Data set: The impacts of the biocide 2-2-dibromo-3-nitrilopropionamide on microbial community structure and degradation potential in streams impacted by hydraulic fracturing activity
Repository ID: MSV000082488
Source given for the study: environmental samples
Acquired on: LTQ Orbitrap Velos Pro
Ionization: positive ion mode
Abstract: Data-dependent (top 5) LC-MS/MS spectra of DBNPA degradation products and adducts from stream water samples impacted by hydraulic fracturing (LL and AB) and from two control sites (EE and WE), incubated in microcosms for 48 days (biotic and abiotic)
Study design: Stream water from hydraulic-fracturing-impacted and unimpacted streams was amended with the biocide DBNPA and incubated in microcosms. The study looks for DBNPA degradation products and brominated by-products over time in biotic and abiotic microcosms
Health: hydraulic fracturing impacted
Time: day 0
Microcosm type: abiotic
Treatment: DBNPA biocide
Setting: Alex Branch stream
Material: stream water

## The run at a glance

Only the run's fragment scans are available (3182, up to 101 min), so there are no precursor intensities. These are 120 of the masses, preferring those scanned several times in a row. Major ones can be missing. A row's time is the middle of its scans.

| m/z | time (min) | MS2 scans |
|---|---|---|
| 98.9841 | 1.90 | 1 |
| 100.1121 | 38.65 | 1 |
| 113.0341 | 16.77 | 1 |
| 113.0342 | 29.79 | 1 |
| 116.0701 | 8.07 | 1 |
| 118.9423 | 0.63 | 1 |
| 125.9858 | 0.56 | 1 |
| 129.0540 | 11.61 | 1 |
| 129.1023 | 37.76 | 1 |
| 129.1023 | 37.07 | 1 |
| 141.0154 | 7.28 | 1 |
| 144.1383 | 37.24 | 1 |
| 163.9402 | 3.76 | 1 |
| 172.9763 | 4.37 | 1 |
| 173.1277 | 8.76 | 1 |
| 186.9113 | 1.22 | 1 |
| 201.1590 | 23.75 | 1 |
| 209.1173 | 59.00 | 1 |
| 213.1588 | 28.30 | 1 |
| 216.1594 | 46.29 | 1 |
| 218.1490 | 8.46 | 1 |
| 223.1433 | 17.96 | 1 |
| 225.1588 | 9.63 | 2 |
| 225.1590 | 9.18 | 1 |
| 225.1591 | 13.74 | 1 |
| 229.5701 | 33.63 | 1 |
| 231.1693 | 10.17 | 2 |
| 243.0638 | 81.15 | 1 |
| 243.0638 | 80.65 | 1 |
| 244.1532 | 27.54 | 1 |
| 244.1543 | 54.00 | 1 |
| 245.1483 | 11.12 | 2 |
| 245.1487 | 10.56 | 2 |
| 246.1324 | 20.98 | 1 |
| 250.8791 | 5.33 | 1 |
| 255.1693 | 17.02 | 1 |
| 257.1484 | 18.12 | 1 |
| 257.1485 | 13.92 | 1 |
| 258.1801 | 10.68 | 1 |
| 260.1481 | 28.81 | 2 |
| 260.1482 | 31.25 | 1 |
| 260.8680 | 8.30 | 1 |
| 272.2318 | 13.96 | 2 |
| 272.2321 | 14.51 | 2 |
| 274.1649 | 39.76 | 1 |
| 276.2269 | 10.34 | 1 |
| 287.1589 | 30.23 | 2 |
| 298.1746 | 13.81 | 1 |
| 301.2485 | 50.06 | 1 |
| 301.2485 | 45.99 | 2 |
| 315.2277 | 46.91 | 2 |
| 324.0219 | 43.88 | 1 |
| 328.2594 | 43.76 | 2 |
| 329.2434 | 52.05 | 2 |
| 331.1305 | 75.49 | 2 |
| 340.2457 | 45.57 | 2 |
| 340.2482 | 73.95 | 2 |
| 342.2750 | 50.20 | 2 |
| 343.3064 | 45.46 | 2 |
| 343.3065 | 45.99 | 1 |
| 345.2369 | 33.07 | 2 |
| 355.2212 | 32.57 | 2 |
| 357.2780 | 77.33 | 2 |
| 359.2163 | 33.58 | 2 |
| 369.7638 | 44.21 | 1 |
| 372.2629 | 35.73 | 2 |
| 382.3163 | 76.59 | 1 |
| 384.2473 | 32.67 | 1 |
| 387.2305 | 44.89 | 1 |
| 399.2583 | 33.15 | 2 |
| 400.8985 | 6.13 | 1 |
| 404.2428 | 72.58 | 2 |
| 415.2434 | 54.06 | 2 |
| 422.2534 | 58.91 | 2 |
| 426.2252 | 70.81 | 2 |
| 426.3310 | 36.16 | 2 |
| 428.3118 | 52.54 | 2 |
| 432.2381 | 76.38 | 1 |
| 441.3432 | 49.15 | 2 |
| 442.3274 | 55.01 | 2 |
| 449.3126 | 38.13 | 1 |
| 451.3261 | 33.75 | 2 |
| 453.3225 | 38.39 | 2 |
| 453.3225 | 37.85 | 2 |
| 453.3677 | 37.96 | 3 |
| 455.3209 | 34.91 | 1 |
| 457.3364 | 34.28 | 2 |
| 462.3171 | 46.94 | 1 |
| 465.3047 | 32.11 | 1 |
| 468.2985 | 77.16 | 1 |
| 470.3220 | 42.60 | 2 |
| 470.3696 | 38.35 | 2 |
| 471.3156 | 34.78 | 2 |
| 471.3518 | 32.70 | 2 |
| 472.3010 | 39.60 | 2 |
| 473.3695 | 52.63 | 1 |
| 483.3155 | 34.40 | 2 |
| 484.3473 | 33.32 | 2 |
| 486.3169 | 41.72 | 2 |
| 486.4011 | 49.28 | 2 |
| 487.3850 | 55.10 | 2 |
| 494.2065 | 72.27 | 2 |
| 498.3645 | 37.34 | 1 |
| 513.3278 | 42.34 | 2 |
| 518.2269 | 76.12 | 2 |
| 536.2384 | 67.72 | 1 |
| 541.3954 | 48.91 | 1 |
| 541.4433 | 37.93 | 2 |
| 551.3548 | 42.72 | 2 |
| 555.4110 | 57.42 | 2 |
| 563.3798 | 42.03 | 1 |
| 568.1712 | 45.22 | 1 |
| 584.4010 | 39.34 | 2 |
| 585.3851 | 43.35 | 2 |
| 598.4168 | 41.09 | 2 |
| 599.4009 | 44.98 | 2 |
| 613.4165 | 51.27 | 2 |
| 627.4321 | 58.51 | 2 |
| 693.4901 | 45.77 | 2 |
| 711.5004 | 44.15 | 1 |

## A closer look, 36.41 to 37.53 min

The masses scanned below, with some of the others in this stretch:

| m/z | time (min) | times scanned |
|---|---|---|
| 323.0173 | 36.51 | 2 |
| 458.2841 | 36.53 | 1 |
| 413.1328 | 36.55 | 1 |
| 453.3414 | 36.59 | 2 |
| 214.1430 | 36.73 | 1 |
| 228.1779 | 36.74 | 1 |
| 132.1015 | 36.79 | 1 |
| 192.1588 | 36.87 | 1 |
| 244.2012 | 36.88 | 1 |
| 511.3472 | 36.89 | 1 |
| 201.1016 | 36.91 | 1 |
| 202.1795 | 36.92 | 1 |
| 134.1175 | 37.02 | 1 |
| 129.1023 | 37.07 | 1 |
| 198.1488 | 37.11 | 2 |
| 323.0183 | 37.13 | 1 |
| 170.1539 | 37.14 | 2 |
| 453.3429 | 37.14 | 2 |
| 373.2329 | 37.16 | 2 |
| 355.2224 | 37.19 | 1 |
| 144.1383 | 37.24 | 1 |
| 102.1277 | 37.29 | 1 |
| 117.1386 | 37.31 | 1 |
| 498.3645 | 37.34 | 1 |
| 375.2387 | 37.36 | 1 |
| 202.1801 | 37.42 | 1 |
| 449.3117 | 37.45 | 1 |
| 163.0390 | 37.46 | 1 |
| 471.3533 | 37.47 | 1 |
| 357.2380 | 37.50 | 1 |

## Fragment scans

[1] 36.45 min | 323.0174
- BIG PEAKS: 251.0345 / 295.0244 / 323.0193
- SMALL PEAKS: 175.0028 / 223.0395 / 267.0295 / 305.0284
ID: Ranked ion formulas (unconfirmed): C9H11N2O9S+ 0.22; C11H8N4O6P+ 0.12. Losses from the precursor: CO to 295.0244.

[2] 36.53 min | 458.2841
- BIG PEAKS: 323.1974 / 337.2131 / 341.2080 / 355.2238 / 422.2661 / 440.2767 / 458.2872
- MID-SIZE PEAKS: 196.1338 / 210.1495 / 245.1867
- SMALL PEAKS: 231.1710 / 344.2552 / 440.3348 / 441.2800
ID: Ranked ion formulas (unconfirmed): C22H40N3O7+ 0.52. If right, neutral C22H39N3O7, [M+H]+. Assuming C22H40N3O7+: fragments: 440.2767 C22H38N3O6+, 422.2661 C22H36N3O5+, 355.2238 C18H31N2O5+, 344.2552 C17H34N3O4+, 341.2080 C17H29N2O5+, 337.2131 C18H29N2O4+, 323.1974 C17H27N2O4+, 245.1867 C12H25N2O3+, 231.1710 C11H23N2O3+, 210.1495 C12H20NO2+, 196.1338 C11H18NO2+.

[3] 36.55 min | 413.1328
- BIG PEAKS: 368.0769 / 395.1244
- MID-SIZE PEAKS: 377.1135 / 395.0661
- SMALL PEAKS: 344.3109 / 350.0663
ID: Ranked ion formulas (unconfirmed): C21H21N2O7+ 0.46. Losses from the precursor: H2O to 395.1244, C2H7N to 368.0769.

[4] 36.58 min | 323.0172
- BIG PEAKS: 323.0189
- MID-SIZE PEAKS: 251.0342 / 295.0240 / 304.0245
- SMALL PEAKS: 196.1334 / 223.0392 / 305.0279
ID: Ranked ion formulas (unconfirmed): C9H11N2O9S+ 0.12. Losses from the precursor: CO to 295.0240.

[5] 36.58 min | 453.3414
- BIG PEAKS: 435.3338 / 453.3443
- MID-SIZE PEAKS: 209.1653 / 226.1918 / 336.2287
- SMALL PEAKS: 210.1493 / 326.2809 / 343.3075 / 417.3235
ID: [M+H]+ of C24H44N4O4; best candidate, uncertain: O=C1CCCCC(=O)NCCCCCCNC(=O)CCCCC(=O)NCCCCCCN1. Class: Lactams.
Assigned peaks: 209.1653 C12H21N2O+; 226.1918 C12H24N3O+; 336.2287 C18H30N3O3+; 435.3338 C24H43N4O3+ loss of H2O; 453.3443 C24H45N4O4+ precursor
Ranked candidates for C24H44N4O4 [M+H]+: 64% O=C1CCCCC(=O)NCCCCCCNC(=O)CCCCC(=O)NCCCCCCN1; 8% O=C1CCCCCNC(=O)CCCCCNC(=O)CCCCCNC(=O)CCCCCN1; 28% other

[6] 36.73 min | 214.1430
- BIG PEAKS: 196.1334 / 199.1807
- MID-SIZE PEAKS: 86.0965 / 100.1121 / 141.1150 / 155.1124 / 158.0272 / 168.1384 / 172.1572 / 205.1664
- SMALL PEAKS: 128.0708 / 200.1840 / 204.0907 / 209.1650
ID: C11H20NO3+; most likely C11H19NO3 as [M+H]+. No structure assigned.
Assigned peaks: 86.0965 C5H12N+; 100.1121 C6H14N+; 168.1384 C10H18NO+ loss of CH2O2; 196.1334 C11H18NO2+ loss of H2O
Ranked candidates for C11H19NO3 [M+H]+: 13% 5-(4-methylpiperidin-1-yl)-5-oxopentanoic acid, CC1CCN(C(=O)CCCC(=O)O)CC1; 87% other

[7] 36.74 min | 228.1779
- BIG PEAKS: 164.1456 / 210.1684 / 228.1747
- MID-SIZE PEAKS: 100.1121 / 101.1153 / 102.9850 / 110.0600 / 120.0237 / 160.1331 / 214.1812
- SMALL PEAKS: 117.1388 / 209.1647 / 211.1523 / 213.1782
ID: Losses from the precursor: H2O to 210.1684.

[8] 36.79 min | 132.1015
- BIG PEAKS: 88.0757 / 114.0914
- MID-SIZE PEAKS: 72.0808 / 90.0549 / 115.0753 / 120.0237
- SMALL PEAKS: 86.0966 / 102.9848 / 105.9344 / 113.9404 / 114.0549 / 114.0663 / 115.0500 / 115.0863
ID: Likely 4-(2-Hydroxyethyl)morpholine, OCCN1CCOCC1 or a close isomer (C6H13NO2, [M+H]+).
Assigned peaks: 72.0808 C4H10N+ loss of C2H4O2; 88.0757 C4H10NO+ loss of C2H4O; 90.0549 C3H8NO2+ loss of C3H6; 114.0914 C6H12NO+ loss of H2O; 115.0753 C6H11O2+ loss of NH3

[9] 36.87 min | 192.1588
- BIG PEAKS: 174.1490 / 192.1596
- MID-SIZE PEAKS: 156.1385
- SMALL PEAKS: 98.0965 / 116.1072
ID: [M+H]+ of C9H21NO3; best candidate, uncertain: Triisopropanolamine, CC(O)CN(CC(C)O)CC(C)O. Class: Organonitrogen compounds.
Assigned peaks: 156.1385 C9H18NO+ loss of 2 H2O; 174.1490 C9H20NO2+ loss of H2O; 192.1596 C9H22NO3+ precursor
Ranked candidates for C9H21NO3 [M+H]+: 53% Triisopropanolamine, CC(O)CN(CC(C)O)CC(C)O; 47% other

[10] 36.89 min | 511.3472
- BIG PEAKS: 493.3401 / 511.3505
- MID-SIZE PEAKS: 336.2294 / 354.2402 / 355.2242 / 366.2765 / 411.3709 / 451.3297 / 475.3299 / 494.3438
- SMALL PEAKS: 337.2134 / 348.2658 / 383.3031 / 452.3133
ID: C26H47N4O6+; most likely C26H46N4O6 as [M+H]+. No structure assigned.
Assigned peaks: 336.2294 C18H30N3O3+; 355.2242 C18H31N2O5+; 366.2765 C20H36N3O3+; 411.3709 C23H47N4O2+ loss of C3O4; 451.3297 C24H43N4O4+ loss of C2H4O2; 475.3299 C26H43N4O4+ loss of 2 H2O; 493.3401 C26H45N4O5+ loss of H2O; 511.3505 C26H47N4O6+ precursor

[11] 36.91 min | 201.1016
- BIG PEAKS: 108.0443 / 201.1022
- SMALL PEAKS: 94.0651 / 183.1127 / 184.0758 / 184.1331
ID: [M+H]+ of C12H12N2O; best candidate, uncertain: 4,4`-Oxydianiline, Nc1ccc(Oc2ccc(N)cc2)cc1. Class: Benzene and substituted derivatives.
Assigned peaks: 108.0443 C6H6NO+ loss of C6H7N; 184.0758 C12H10NO+ loss of NH3; 201.1022 C12H13N2O+ precursor
Ranked candidates for C12H12N2O [M+H]+: 60% 4,4`-Oxydianiline, Nc1ccc(Oc2ccc(N)cc2)cc1; 40% other

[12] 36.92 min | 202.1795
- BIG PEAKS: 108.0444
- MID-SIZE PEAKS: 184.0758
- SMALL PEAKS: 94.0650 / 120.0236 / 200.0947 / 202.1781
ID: Best ion formula, uncertain: C11H24NO2+.

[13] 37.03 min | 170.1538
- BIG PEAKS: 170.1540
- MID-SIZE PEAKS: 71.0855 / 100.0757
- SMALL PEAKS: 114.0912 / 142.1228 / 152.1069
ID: C10H20NO+; most likely C10H19NO as [M+H]+. No structure assigned.
Assigned peaks: 71.0855 C5H11+ loss of C5H9NO; 100.0757 C5H10NO+ loss of C5H10; 142.1228 C8H16NO+ loss of C2H4; 170.1540 C10H20NO+ precursor

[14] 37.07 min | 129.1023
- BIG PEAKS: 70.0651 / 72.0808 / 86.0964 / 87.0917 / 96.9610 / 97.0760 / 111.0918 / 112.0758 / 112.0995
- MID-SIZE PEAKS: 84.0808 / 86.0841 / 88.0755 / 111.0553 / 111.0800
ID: Composition C6H13N2O+; not identified further.
Assigned peaks: 70.0651 C4H8N+ loss of C2H5NO; 72.0808 C4H10N+ loss of C2H3NO; 84.0808 C5H10N+ loss of CH3NO; 86.0964 C5H12N+ loss of HNCO; 87.0917 C4H11N2+ loss of C2H2O; 88.0755 C4H10NO+ loss of C2H3N; 97.0760 C5H9N2+ loss of CH4O; 111.0918 C6H11N2+ loss of H2O; 112.0758 C6H10NO+ loss of NH3

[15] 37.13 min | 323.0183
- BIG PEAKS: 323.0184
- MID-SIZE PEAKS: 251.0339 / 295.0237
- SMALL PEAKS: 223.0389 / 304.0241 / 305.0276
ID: Ranked ion formulas (unconfirmed): C9H13N2O7P2+ 0.32; C12H12NaO7S+ 0.09. Losses from the precursor: CO to 295.0237.

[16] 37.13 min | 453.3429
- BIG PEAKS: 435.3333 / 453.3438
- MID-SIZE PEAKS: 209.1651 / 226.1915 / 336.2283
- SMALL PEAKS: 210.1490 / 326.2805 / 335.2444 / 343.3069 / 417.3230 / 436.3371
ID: [M+H]+ of C24H44N4O4; best candidate, uncertain: O=C1CCCCC(=O)NCCCCCCNC(=O)CCCCC(=O)NCCCCCCN1. Class: Lactams.
Assigned peaks: 209.1651 C12H21N2O+; 210.1490 C12H20NO2+; 226.1915 C12H24N3O+; 336.2283 C18H30N3O3+; 435.3333 C24H43N4O3+ loss of H2O; 453.3438 C24H45N4O4+ precursor
Ranked candidates for C24H44N4O4 [M+H]+: 65% O=C1CCCCC(=O)NCCCCCCNC(=O)CCCCC(=O)NCCCCCCN1; 8% O=C1CCCCCNC(=O)CCCCCNC(=O)CCCCCNC(=O)CCCCCN1; 27% other

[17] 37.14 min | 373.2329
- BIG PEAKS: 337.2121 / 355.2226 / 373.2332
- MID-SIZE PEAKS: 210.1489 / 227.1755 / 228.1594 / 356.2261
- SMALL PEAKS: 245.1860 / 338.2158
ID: C18H33N2O6+; most likely C18H32N2O6 as [M+H]+. No structure assigned.
Assigned peaks: 210.1489 C12H20NO2+; 227.1755 C12H23N2O2+; 228.1594 C12H22NO3+; 337.2121 C18H29N2O4+ loss of 2 H2O; 355.2226 C18H31N2O5+ loss of H2O; 373.2332 C18H33N2O6+ precursor
Ranked candidates for C18H32N2O6 [M+H]+: 23% O=C(O)CCCCC(=O)NCCCCCCNC(=O)CCCCC(=O)O; 13% O=C(O)CCCCCNC(=O)CCCCCNC(=O)CCCCC(=O)O (in silico); 64% other

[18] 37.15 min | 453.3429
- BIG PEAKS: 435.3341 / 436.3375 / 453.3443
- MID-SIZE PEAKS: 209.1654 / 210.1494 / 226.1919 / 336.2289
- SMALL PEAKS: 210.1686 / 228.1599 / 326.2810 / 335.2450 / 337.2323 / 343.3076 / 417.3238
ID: [M+H]+ of C24H44N4O4; best candidate, uncertain: O=C1CCCCC(=O)NCCCCCCNC(=O)CCCCC(=O)NCCCCCCN1. Class: Lactams.
Assigned peaks: 209.1654 C12H21N2O+; 210.1494 C12H20NO2+; 226.1919 C12H24N3O+; 336.2289 C18H30N3O3+; 417.3238 C24H41N4O2+ loss of 2 H2O; 435.3341 C24H43N4O3+ loss of H2O; 453.3443 C24H45N4O4+ precursor
Ranked candidates for C24H44N4O4 [M+H]+: 65% O=C1CCCCC(=O)NCCCCCCNC(=O)CCCCC(=O)NCCCCCCN1; 8% O=C1CCCCCNC(=O)CCCCCNC(=O)CCCCCNC(=O)CCCCCN1; 27% other

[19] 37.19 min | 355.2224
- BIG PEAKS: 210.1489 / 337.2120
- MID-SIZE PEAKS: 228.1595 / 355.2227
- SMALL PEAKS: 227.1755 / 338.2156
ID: Best ion formula, uncertain: C18H31N2O5+.
Assigned peaks: 210.1489 C12H20NO2+; 227.1755 C12H23N2O2+; 228.1595 C12H22NO3+; 337.2120 C18H29N2O4+ loss of H2O; 355.2227 C18H31N2O5+ precursor

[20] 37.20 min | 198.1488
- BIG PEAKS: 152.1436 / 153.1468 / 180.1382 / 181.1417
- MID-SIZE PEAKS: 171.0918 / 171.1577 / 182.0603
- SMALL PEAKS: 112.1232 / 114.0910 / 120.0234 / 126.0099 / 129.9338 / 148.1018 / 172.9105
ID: C11H20NO2+; most likely C11H19NO2 as [M+H]+. No structure assigned. Some main peaks are unassigned, so the spectrum may be mixed.

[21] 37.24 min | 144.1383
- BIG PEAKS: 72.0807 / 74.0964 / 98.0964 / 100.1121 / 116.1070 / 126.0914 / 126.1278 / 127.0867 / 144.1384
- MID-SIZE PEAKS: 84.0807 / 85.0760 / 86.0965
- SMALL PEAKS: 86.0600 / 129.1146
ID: C8H18NO+; most likely C8H17NO as [M+H]+. No structure assigned.
Assigned peaks: 72.0807 C4H10N+ loss of C4H8O; 74.0964 C4H12N+ loss of C4H6O; 84.0807 C5H10N+ loss of C3H8O; 86.0965 C5H12N+ loss of C3H6O; 98.0964 C6H12N+ loss of C2H6O; 100.1121 C6H14N+ loss of C2H4O; 116.1070 C6H14NO+ loss of C2H4; 126.1278 C8H16N+ loss of H2O; 144.1384 C8H18NO+ precursor

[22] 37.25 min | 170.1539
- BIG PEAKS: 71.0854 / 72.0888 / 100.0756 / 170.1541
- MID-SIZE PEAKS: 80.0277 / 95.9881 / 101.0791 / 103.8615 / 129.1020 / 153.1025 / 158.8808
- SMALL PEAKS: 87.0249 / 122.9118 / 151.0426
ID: C10H20NO+; most likely C10H19NO as [M+H]+. No structure assigned.
Assigned peaks: 71.0854 C5H11+ loss of C5H9NO; 100.0756 C5H10NO+ loss of C5H10; 170.1541 C10H20NO+ precursor

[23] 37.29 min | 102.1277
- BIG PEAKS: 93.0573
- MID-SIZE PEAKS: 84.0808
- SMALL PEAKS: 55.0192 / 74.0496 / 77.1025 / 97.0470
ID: Composition C6H16N+; not identified further. Some main peaks are unassigned, so the spectrum may be mixed.

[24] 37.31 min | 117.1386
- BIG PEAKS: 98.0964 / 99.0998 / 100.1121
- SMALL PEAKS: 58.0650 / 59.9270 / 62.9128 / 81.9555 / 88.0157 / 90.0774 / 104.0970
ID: Losses from the precursor: NH3 to 100.1121.

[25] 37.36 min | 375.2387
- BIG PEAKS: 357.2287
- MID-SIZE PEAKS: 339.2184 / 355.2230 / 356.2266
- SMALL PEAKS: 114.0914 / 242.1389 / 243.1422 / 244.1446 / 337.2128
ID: Ranked ion formulas (unconfirmed): C20H31N4O3+ 0.41. Losses from the precursor: H2O to 357.2287, 2 H2O to 339.2184.

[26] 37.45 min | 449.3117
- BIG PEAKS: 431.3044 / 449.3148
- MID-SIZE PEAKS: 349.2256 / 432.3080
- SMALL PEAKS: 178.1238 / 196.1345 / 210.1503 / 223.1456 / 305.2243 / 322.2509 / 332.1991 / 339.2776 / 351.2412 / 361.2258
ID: Composition C24H41N4O4+; not identified further.
Assigned peaks: 196.1345 C11H18NO2+; 431.3044 C24H39N4O3+ loss of H2O; 449.3148 C24H41N4O4+ precursor

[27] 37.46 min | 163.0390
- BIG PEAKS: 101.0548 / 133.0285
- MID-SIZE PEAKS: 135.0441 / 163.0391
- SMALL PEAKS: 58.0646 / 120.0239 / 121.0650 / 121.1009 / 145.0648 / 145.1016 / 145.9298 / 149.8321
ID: Ranked ion formulas (unconfirmed): C9H7O3+ 0.90. If right, neutral C9H6O3, [M+H]+. Assuming C9H7O3+: assigned ions: 135.0441 C8H7O2+, 133.0285 C8H5O2+. Losses from the precursor: CO to 135.0441, CH2O to 133.0285.

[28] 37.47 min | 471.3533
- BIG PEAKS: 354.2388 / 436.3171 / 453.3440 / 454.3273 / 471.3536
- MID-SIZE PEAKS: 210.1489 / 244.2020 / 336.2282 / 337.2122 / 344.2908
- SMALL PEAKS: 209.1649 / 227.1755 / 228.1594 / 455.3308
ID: Ranked ion formulas (unconfirmed): C24H47N4O5+ 0.90. If right, neutral C24H46N4O5, [M+H]+. Assuming C24H47N4O5+: fragment formulas: 454.3273 C24H44N3O5+, 453.3440 C24H45N4O4+, 436.3171 C24H42N3O4+, 354.2388 C18H32N3O4+, 344.2908 C18H38N3O3+, 244.2020 C12H26N3O2+, 210.1489 C12H20NO2+. Losses from the precursor: NH3 to 454.3273, H2O to 453.3440, H2O + NH3 to 436.3171.

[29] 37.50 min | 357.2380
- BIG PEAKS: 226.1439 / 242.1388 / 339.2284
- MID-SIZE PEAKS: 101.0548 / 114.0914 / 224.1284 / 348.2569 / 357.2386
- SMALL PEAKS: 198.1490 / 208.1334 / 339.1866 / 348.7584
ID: C18H33N2O5+; most likely C18H32N2O5 as [M+H]+. No structure assigned.
Assigned peaks: 114.0914 C6H12NO+; 224.1284 C12H18NO3+; 226.1439 C12H20NO3+; 242.1388 C12H20NO4+; 339.2284 C18H31N2O4+ loss of H2O; 357.2386 C18H33N2O5+ precursor

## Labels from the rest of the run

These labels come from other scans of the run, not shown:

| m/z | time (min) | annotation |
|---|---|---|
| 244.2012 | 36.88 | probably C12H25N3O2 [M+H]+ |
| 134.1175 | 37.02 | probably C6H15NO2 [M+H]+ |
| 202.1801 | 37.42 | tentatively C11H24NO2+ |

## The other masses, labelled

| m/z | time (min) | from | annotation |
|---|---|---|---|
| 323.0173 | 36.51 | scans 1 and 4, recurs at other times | unknown (perhaps background, or a peak's tail) |
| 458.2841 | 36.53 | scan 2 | unknown |
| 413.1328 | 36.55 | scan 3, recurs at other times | unknown (perhaps background, or a peak's tail) |
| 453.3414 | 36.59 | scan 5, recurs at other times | tentatively O=C1CCCCC(=O)NCCCCCCNC(=O)CCCCC(=O)NCCCCCCN1, C24H44N4O4 [M+H]+, usually a lab contaminant (perhaps background, or a peak's tail) |
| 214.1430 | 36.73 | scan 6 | probably C11H19NO3 [M+H]+ |
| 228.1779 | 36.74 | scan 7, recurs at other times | unknown (perhaps background, or a peak's tail) |
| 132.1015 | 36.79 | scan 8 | likely 4-(2-Hydroxyethyl)morpholine or an isomer, C6H13NO2 [M+H]+, usually a lab contaminant |
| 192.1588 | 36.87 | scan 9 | tentatively Triisopropanolamine, C9H21NO3 [M+H]+, usually a lab contaminant |
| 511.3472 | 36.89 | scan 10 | probably C26H46N4O6 [M+H]+ |
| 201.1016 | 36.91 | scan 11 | tentatively 4,4`-Oxydianiline, C12H12N2O [M+H]+, usually a lab contaminant |
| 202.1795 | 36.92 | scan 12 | tentatively C11H24NO2+ |
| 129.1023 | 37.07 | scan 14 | C6H13N2O+ |
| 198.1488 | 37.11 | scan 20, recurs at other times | probably C11H19NO2 [M+H]+ (the spectrum may be mixed) (perhaps background, or a peak's tail) |
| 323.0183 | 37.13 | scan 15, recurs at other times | unknown (perhaps background, or a peak's tail) |
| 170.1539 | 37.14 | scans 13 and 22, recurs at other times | probably C10H19NO [M+H]+ (perhaps background, or a peak's tail) |
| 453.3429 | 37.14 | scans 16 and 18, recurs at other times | tentatively O=C1CCCCC(=O)NCCCCCCNC(=O)CCCCC(=O)NCCCCCCN1, C24H44N4O4 [M+H]+, usually a lab contaminant (perhaps background, or a peak's tail) |
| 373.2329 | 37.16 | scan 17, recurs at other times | probably C18H32N2O6 [M+H]+ (perhaps background, or a peak's tail) |
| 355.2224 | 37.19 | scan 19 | tentatively C18H31N2O5+ |
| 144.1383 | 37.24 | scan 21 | probably C8H17NO [M+H]+ |
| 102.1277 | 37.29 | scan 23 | probably C6H16N+ (the spectrum may be mixed) |
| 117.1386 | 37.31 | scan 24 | unknown |
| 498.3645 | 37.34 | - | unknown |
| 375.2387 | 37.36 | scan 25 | unknown |
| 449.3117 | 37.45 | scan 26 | C24H41N4O4+ |
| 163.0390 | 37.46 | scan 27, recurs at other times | unknown (perhaps background, or a peak's tail) |
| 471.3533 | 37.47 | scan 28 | unknown |
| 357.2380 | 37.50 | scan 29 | probably C18H32N2O5 [M+H]+ |